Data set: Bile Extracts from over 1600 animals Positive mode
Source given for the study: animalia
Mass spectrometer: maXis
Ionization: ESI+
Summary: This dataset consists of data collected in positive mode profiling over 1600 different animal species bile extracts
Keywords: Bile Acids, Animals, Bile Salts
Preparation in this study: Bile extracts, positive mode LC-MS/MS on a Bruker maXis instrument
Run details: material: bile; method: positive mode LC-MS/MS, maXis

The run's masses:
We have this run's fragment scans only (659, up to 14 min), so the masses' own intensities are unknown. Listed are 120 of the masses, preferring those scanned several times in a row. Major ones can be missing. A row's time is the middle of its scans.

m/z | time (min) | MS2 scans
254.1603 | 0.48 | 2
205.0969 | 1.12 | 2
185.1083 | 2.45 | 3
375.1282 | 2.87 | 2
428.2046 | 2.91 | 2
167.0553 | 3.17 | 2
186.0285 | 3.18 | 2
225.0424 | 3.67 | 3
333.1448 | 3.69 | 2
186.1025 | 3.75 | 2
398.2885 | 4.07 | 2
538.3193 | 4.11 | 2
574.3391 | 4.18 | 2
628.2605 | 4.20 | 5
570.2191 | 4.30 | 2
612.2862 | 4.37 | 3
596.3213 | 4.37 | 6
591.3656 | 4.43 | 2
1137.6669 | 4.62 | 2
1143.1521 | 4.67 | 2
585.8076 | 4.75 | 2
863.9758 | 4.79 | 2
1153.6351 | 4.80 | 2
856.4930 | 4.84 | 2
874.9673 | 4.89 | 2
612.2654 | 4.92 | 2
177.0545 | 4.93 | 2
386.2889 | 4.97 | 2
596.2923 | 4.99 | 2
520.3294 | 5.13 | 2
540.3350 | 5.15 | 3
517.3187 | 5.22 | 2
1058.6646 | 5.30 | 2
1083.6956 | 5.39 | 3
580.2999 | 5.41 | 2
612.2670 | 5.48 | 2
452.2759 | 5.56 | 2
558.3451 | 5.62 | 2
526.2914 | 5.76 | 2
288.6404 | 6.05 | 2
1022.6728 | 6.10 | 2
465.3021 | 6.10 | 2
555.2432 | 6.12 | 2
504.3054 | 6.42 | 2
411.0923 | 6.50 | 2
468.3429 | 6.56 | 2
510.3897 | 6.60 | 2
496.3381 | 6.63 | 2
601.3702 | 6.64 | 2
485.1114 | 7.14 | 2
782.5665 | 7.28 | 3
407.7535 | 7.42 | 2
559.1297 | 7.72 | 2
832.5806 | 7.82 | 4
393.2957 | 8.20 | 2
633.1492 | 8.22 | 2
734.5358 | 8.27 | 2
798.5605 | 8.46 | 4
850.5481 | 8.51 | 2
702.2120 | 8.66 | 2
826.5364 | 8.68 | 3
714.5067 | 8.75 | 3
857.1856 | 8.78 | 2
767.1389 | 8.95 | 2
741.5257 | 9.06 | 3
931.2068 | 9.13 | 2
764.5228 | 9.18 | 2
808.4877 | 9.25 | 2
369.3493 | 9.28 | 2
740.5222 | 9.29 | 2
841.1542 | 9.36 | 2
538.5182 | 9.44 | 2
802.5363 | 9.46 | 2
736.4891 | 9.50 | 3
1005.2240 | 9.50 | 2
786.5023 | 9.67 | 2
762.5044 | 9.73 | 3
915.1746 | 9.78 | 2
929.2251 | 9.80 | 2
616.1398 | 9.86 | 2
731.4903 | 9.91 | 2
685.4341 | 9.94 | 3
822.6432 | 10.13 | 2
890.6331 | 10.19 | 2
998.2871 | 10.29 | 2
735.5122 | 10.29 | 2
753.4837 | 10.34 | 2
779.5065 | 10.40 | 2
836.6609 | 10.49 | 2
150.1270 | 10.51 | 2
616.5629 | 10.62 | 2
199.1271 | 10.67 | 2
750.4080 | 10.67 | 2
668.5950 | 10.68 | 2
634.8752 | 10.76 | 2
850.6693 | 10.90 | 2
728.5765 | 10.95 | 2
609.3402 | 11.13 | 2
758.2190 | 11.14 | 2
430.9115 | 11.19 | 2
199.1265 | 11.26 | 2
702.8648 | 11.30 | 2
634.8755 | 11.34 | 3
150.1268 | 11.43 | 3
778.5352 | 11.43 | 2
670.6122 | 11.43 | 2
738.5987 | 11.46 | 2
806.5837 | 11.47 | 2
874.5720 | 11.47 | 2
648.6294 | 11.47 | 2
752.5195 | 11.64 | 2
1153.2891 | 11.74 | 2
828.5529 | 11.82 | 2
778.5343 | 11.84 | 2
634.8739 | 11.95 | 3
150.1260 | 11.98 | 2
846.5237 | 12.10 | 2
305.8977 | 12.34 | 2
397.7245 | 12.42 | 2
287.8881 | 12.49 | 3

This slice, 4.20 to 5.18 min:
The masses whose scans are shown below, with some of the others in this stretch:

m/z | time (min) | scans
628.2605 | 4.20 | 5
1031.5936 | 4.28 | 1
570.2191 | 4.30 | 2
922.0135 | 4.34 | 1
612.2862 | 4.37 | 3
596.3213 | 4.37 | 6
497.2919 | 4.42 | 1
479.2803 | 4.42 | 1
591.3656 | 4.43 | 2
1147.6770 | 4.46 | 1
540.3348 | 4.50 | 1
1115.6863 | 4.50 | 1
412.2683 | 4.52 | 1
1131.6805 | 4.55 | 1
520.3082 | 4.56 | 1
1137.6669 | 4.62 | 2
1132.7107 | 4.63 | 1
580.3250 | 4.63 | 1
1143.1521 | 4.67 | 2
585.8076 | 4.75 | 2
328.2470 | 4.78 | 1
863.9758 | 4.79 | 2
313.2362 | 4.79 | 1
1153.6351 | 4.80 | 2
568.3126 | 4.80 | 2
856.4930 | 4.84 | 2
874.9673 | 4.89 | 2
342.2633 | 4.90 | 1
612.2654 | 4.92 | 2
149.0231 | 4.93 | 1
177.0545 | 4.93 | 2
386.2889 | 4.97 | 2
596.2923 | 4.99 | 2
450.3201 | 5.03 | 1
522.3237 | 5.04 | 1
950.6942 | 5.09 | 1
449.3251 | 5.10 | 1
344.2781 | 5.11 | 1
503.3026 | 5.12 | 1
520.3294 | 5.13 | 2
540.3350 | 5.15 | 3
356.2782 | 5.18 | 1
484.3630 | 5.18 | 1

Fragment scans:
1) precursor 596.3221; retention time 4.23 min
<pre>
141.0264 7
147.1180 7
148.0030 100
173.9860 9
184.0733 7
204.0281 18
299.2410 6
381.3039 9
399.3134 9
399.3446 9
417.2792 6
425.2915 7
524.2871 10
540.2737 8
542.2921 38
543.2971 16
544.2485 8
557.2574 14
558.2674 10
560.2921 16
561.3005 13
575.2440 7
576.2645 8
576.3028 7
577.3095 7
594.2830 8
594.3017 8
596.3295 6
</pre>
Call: Tentatively CC(CCC(O)C(C)C(=O)NCCS(=O)(=O)O)C1CCC2C3C(O)CC4CC(O)CCC4(C)C3CC(O)C12C or a related isomer (C29H51NO8S, [M+Na]+). Class: Steroids and steroid derivatives.
Structure candidates for C29H51NO8S [M+Na]+, most likely first: 0.11 CC(CCC(O)C(C)C(=O)NCCS(=O)(=O)O)C1CCC2C3C(O)CC4CC(O)CCC4(C)C3CC(O)C12C; 0.89 other
Fragment ions: m/z 173.9860 C5H4NO4S+; m/z 299.2410 C18H35OS+; m/z 399.3446 C24H47O4+ (loss of C5H4NNaO4S)

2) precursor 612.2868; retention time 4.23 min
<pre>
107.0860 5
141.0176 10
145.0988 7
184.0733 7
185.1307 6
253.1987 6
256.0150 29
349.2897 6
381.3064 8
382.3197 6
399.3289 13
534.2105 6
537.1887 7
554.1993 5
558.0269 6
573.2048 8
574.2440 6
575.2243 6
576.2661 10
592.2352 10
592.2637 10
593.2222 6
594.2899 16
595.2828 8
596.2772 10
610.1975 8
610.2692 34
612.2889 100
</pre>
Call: Neutral losses: 2 H2O to 576.2661. By mass alone: 107.0860 C8H11+. Formula: undetermined. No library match.

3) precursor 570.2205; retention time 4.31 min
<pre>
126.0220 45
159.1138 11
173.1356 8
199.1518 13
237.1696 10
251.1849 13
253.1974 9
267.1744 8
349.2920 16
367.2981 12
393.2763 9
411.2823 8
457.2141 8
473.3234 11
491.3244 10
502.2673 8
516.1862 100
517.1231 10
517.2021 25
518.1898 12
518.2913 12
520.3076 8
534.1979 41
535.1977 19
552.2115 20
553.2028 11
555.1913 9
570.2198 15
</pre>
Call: Neutral losses: H2O to 552.2115, 2 H2O to 534.1979, 3 H2O to 516.1862. Formula: undetermined. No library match.

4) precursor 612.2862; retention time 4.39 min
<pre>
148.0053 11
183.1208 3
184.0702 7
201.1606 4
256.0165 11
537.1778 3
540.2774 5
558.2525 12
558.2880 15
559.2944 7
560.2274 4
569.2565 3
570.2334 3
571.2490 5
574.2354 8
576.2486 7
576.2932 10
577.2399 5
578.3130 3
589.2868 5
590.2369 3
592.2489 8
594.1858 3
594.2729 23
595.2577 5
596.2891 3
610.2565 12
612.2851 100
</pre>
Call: Neutral losses: NH3 to 595.2577, H2O to 594.2729, 3 H2O to 558.2525. Formula: undetermined. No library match.

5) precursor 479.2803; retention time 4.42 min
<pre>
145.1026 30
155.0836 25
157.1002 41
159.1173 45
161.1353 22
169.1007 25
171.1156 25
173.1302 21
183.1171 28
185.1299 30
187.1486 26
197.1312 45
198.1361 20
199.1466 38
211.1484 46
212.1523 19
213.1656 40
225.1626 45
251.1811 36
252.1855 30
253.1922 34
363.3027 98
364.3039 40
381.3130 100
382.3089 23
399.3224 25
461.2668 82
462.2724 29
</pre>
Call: Tentative composition C27H43O5S+. Class: Steroids and steroid derivatives.
Fragment ions: m/z 145.1026 C8H17S+; m/z 155.0836 C12H11+; m/z 157.1002 C12H13+; m/z 159.1173 C12H15+; m/z 161.1353 C9H21S+; m/z 169.1007 C13H13+; m/z 171.1156 C13H15+; m/z 183.1171 C14H15+; m/z 187.1486 C14H19+; m/z 197.1312 C15H17+; m/z 199.1466 C15H19+; m/z 211.1484 C16H19+; m/z 213.1656 C13H25S+; m/z 225.1626 C17H21+; m/z 251.1811 C16H27S+; m/z 253.1922 C19H25+; m/z 381.3130 C27H41O+ (loss of H2O4S); m/z 399.3224 C27H43O2+ (loss of SO3); m/z 461.2668 C27H41O4S+ (loss of H2O)

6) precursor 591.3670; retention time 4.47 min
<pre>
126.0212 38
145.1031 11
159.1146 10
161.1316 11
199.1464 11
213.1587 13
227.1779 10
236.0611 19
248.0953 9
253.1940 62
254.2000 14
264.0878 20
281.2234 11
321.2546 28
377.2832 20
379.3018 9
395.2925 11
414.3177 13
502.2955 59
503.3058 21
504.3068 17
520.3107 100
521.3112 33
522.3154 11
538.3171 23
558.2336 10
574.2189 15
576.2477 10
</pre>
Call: This mass peaks at the same time as that of scan 1, and the two masses fit one molecule, C29H51NO8S, as [M+Na]+ there and [M+NH4]+ here. Tentatively CC(CCC(O)C(C)C(=O)NCCS(=O)(=O)O)C1CCC2C3C(O)CC4CC(O)CCC4(C)C3CC(O)C12C (C29H51NO8S, [M+NH4]+). Class: Steroids and steroid derivatives.
Structure candidates for C29H51NO8S [M+NH4]+, most likely first: 0.57 CC(CCC(O)C(C)C(=O)NCCS(=O)(=O)O)C1CCC2C3C(O)CC4CC(O)CCC4(C)C3CC(O)C12C; 0.43 other
Fragment ions: m/z 126.0212 C2H8NO3S+; m/z 145.1031 C8H17S+; m/z 161.1316 C12H17+; m/z 199.1464 C15H19+; m/z 213.1587 C11H21N2O2+; m/z 227.1779 C17H23+; m/z 248.0953 C10H18NO4S+; m/z 253.1940 C19H25+; m/z 502.2955 C29H44NO4S+; m/z 520.3107 C29H46NO5S+; m/z 538.3171 C29H48NO6S+ (loss of 2 H2O + NH3)

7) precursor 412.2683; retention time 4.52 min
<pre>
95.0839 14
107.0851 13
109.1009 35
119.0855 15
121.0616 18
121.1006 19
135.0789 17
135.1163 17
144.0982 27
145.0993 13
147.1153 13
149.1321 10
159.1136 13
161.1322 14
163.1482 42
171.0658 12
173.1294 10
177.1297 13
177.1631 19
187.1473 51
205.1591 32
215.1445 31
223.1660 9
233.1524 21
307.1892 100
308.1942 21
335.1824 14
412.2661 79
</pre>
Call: By mass alone: 163.1482 C12H19+, 161.1322 C12H17+, 149.1321 C11H17+, 135.1163 C10H15+, 121.1006 C9H13+, 119.0855 C9H11+, 109.1009 C8H13+, 107.0851 C8H11+. Formula: undetermined. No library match.

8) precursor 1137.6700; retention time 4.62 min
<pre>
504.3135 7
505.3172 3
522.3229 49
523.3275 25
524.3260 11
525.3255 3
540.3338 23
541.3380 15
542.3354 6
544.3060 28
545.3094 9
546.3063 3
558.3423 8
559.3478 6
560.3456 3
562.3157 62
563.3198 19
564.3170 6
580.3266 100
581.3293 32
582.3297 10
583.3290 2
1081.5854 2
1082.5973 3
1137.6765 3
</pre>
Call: Tentative composition C58H102N2NaO14S2+. Some main peaks are unassigned, so the spectrum may be mixed.

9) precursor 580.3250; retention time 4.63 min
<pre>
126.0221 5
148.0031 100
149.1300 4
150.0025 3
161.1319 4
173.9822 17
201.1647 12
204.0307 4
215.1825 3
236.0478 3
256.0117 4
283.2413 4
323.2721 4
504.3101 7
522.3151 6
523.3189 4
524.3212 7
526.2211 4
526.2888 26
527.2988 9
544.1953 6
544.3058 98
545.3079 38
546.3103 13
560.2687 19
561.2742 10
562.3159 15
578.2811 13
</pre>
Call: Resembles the [M+Na]+ spectrum of taurohyocholic acid (CC(CCC(=O)NCCS(=O)(=O)O)C1CCC2C3C(O)C(O)C4CC(O)CCC4(C)C3CCC12C, m/z 538.2809); the precursor differs by +C3H6. Likely C29H51NO7S, observed as [M+Na]+. The link is tentative.
Fragment ions: m/z 126.0221 C2H8NO3S+; m/z 150.0025 C3H4NO6+; m/z 161.1319 C12H17+; m/z 215.1825 C13H27S+; m/z 562.3159 C29H49NNaO6S+ (loss of H2O)

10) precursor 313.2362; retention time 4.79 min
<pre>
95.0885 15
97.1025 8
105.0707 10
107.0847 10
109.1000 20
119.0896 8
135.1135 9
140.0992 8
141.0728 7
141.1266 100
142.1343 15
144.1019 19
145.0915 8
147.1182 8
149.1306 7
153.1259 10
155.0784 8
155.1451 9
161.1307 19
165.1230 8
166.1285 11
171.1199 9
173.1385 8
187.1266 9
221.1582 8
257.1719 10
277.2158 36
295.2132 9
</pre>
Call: The ion is C18H33O4+.
Fragment ions: m/z 105.0707 C8H9+; m/z 107.0847 C8H11+; m/z 109.1000 C8H13+; m/z 141.1266 C9H17O+ (loss of C9H16O3); m/z 149.1306 C11H17+ (loss of C7H16O4); m/z 153.1259 C10H17O+ (loss of C8H16O3); m/z 161.1307 C12H17+; m/z 257.1719 C14H25O4+ (loss of C4H8); m/z 277.2158 C18H29O2+ (loss of 2 H2O)

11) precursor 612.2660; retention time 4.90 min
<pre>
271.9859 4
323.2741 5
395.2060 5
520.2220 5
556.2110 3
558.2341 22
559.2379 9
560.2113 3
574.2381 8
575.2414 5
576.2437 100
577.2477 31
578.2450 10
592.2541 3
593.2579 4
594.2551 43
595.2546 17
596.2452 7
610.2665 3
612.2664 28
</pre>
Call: Neutral losses: H2O to 594.2551, 2 H2O to 576.2437, 3 H2O to 558.2341. Formula: undetermined. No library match.

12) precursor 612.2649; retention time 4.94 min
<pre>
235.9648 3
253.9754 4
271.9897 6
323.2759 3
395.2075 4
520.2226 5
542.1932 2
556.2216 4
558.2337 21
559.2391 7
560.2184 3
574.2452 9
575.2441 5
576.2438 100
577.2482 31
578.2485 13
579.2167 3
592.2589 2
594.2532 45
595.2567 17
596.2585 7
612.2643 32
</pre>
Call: Best formula C32H39FN3O6P as [M+H]+; not identified further.
Fragment ions: m/z 556.2216 C30H36FNO6P+ (loss of C2H4N2); m/z 576.2438 C32H36FN3O4P+ (loss of 2 H2O); m/z 594.2532 C32H38FN3O5P+ (loss of H2O); m/z 612.2643 precursor

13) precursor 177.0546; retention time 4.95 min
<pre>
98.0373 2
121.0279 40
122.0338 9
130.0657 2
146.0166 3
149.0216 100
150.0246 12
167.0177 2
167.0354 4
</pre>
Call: Tentatively Monoethyl phthalate, CCOC(=O)c1ccccc1C(=O)O (C10H10O4, [M+H-H2O]+). Class: Benzene and substituted derivatives.
Structure candidates for C10H10O4 [M+H-H2O]+, most likely first: 0.60 Monoethyl phthalate, CCOC(=O)c1ccccc1C(=O)O; 0.40 other
Fragment ions: m/z 121.0279 C7H5O2+ (loss of C3H4O); m/z 149.0216 C8H5O3+ (loss of C2H4)

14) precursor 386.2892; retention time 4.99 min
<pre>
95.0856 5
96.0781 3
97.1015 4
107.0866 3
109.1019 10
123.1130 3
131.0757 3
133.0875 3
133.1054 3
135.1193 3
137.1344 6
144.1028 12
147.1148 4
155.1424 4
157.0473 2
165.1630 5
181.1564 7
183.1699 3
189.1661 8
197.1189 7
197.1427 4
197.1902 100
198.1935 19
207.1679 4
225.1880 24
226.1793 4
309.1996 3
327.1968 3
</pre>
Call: Tentative composition C21H40NO5+.
Fragment ions: m/z 95.0856 C7H11+; m/z 97.1015 C7H13+; m/z 109.1019 C8H13+; m/z 155.1424 C10H19O+; m/z 165.1630 C12H21+; m/z 197.1902 C13H25O+ (loss of C8H15NO4); m/z 226.1793 C13H24NO2+ (loss of C8H16O3)

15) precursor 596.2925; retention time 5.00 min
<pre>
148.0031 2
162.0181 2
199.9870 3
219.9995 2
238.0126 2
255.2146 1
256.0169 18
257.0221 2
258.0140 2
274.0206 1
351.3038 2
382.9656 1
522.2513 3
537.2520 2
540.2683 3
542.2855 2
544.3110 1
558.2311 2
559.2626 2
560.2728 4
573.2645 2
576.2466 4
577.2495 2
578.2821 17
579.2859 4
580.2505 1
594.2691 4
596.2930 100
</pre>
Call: Neutral losses: H2O to 578.2821, 2 H2O to 560.2728. Formula: undetermined. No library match.

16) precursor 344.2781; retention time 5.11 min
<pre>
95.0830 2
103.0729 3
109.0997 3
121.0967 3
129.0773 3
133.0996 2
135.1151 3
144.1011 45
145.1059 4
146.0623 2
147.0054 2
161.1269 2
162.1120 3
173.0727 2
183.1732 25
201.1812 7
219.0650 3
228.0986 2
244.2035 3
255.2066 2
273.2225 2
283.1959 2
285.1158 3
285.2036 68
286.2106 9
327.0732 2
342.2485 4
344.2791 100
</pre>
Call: The ion is C19H38NO4+. Class: Fatty Acyls.
Fragment ions: m/z 135.1151 C10H15+; m/z 144.1011 C7H14NO2+; m/z 183.1732 C12H23O+ (loss of C7H15NO3); m/z 244.2035 C17H26N+; m/z 285.2036 C16H29O4+ (loss of C3H9N); m/z 344.2791 precursor

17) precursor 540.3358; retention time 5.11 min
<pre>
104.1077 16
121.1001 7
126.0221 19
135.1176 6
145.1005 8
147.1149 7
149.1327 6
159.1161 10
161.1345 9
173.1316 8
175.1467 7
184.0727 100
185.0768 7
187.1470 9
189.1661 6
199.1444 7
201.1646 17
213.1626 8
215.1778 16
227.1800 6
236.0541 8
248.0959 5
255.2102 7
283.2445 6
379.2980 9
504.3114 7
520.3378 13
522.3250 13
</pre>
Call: Neutral losses: H2O to 522.3250. Formula candidates: C29H50NO6S+, score 0.65. If right, neutral C29H49NO6S, [M+H]+. Assuming C29H50NO6S+: assigned ions: 522.3250 C29H48NO5S+, 504.3114 C29H46NO4S+, 379.2980 C27H39O+, 283.2445 C18H35S+, 255.2102 C19H27+, 248.0959 C10H18NO4S+, 215.1778 C16H23+, 213.1626 C16H21+, 201.1646 C15H21+, 189.1661 C11H25S+, 187.1470 C14H19+, 175.1467 C13H19+, 173.1316 C13H17+, 161.1345 C9H21S+, 159.1161 C12H15+, 149.1327 C11H17+, 147.1149 C11H15+, 145.1005 C11H13+, 135.1176 C10H15+, 126.0221 C2H8NO3S+, 121.1001 C9H13+, 104.1077 C5H14NO+. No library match.

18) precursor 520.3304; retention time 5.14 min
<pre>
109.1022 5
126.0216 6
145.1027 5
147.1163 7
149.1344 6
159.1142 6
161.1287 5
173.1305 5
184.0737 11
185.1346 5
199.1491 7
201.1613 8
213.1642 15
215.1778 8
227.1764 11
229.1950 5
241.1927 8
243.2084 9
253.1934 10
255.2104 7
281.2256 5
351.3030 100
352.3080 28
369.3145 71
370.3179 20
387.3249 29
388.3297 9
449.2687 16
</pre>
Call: Tentative composition C26H50NO7S+.

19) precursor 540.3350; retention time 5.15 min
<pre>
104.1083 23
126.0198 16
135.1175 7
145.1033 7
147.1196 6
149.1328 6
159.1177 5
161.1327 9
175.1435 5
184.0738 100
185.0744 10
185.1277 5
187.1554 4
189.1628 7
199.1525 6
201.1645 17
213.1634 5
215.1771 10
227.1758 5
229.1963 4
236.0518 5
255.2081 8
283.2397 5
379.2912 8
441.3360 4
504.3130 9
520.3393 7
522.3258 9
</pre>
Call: By mass alone: 161.1327 C12H17+, 149.1328 C11H17+, 135.1175 C10H15+. Formula: undetermined. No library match.

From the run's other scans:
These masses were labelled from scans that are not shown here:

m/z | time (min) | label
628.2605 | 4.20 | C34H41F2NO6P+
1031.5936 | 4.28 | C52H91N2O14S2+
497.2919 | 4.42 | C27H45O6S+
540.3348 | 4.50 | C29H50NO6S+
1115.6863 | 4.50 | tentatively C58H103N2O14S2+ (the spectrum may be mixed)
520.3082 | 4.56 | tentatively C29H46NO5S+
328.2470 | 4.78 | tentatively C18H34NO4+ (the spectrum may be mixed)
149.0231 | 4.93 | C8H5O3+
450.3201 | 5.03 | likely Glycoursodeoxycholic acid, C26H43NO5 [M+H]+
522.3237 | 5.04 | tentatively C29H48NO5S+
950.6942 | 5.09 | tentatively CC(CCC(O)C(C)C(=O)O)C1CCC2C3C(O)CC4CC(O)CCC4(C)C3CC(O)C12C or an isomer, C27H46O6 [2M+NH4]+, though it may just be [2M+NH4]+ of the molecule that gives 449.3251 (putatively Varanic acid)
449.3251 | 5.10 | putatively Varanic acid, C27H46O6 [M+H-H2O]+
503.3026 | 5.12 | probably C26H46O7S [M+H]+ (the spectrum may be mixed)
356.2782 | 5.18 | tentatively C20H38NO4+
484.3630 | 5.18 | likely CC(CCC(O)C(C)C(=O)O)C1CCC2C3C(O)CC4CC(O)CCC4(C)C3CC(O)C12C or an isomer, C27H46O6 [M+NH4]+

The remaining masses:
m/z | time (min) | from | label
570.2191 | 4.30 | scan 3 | unknown
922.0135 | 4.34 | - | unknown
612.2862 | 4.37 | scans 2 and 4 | unknown
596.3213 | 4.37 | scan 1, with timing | probably [M+Na]+ of the molecule that gives 591.3656 (C29H51NO8S)
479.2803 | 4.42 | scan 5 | tentatively C27H43O5S+
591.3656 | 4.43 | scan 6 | tentatively CC(CCC(O)C(C)C(=O)NCCS(=O)(=O)O)C1CCC2C3C(O)CC4CC(O)CCC4(C)C3CC(O)C12C, C29H51NO8S [M+NH4]+
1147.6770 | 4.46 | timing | probably [2M+H]+ of the molecule that gives 591.3656 (C29H51NO8S)
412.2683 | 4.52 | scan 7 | unknown
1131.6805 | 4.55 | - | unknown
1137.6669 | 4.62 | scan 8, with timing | probably [2M+Na]+ of the molecule that gives 580.3250 (C29H51NO7S)
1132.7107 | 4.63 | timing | probably [2M+NH4]+ of the molecule that gives 580.3250 (C29H51NO7S)
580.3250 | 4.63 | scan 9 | probably C29H51NO7S [M+Na]+
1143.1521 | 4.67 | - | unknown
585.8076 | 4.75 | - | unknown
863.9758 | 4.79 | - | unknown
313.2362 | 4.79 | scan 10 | C18H33O4+
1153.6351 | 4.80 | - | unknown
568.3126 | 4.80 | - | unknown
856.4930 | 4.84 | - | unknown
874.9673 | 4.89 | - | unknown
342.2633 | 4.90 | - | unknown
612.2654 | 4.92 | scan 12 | probably C32H39FN3O6P [M+H]+
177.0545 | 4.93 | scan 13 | tentatively Monoethyl phthalate, C10H10O4 [M+H-H2O]+, usually a lab contaminant
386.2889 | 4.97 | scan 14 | tentatively C21H40NO5+
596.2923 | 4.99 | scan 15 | unknown
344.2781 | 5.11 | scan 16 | C19H38NO4+
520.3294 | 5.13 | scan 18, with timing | probably [M+NH4]+ of the molecule that gives 503.3026 (C26H46O7S)
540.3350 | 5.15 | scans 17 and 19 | unknown

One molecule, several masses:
- At 4.43 min, 3 masses probably come from one molecule, tentatively CC(CCC(O)C(C)C(=O)NCCS(=O)(=O)O)C1CCC2C3C(O)CC4CC(O)CCC4(C)C3CC(O)C12C (C29H51NO8S): 591.3656 [M+NH4]+, 596.3213 [M+Na]+ and 1147.6770 [2M+H]+.
- At 4.63 min, 3 masses probably come from one molecule, C29H51NO7S: 580.3250 [M+Na]+, 1137.6669 [2M+Na]+ and 1132.7107 [2M+NH4]+.
- At 5.12 min, 2 masses probably come from one molecule, C26H46O7S: 503.3026 [M+H]+ and 520.3294 [M+NH4]+.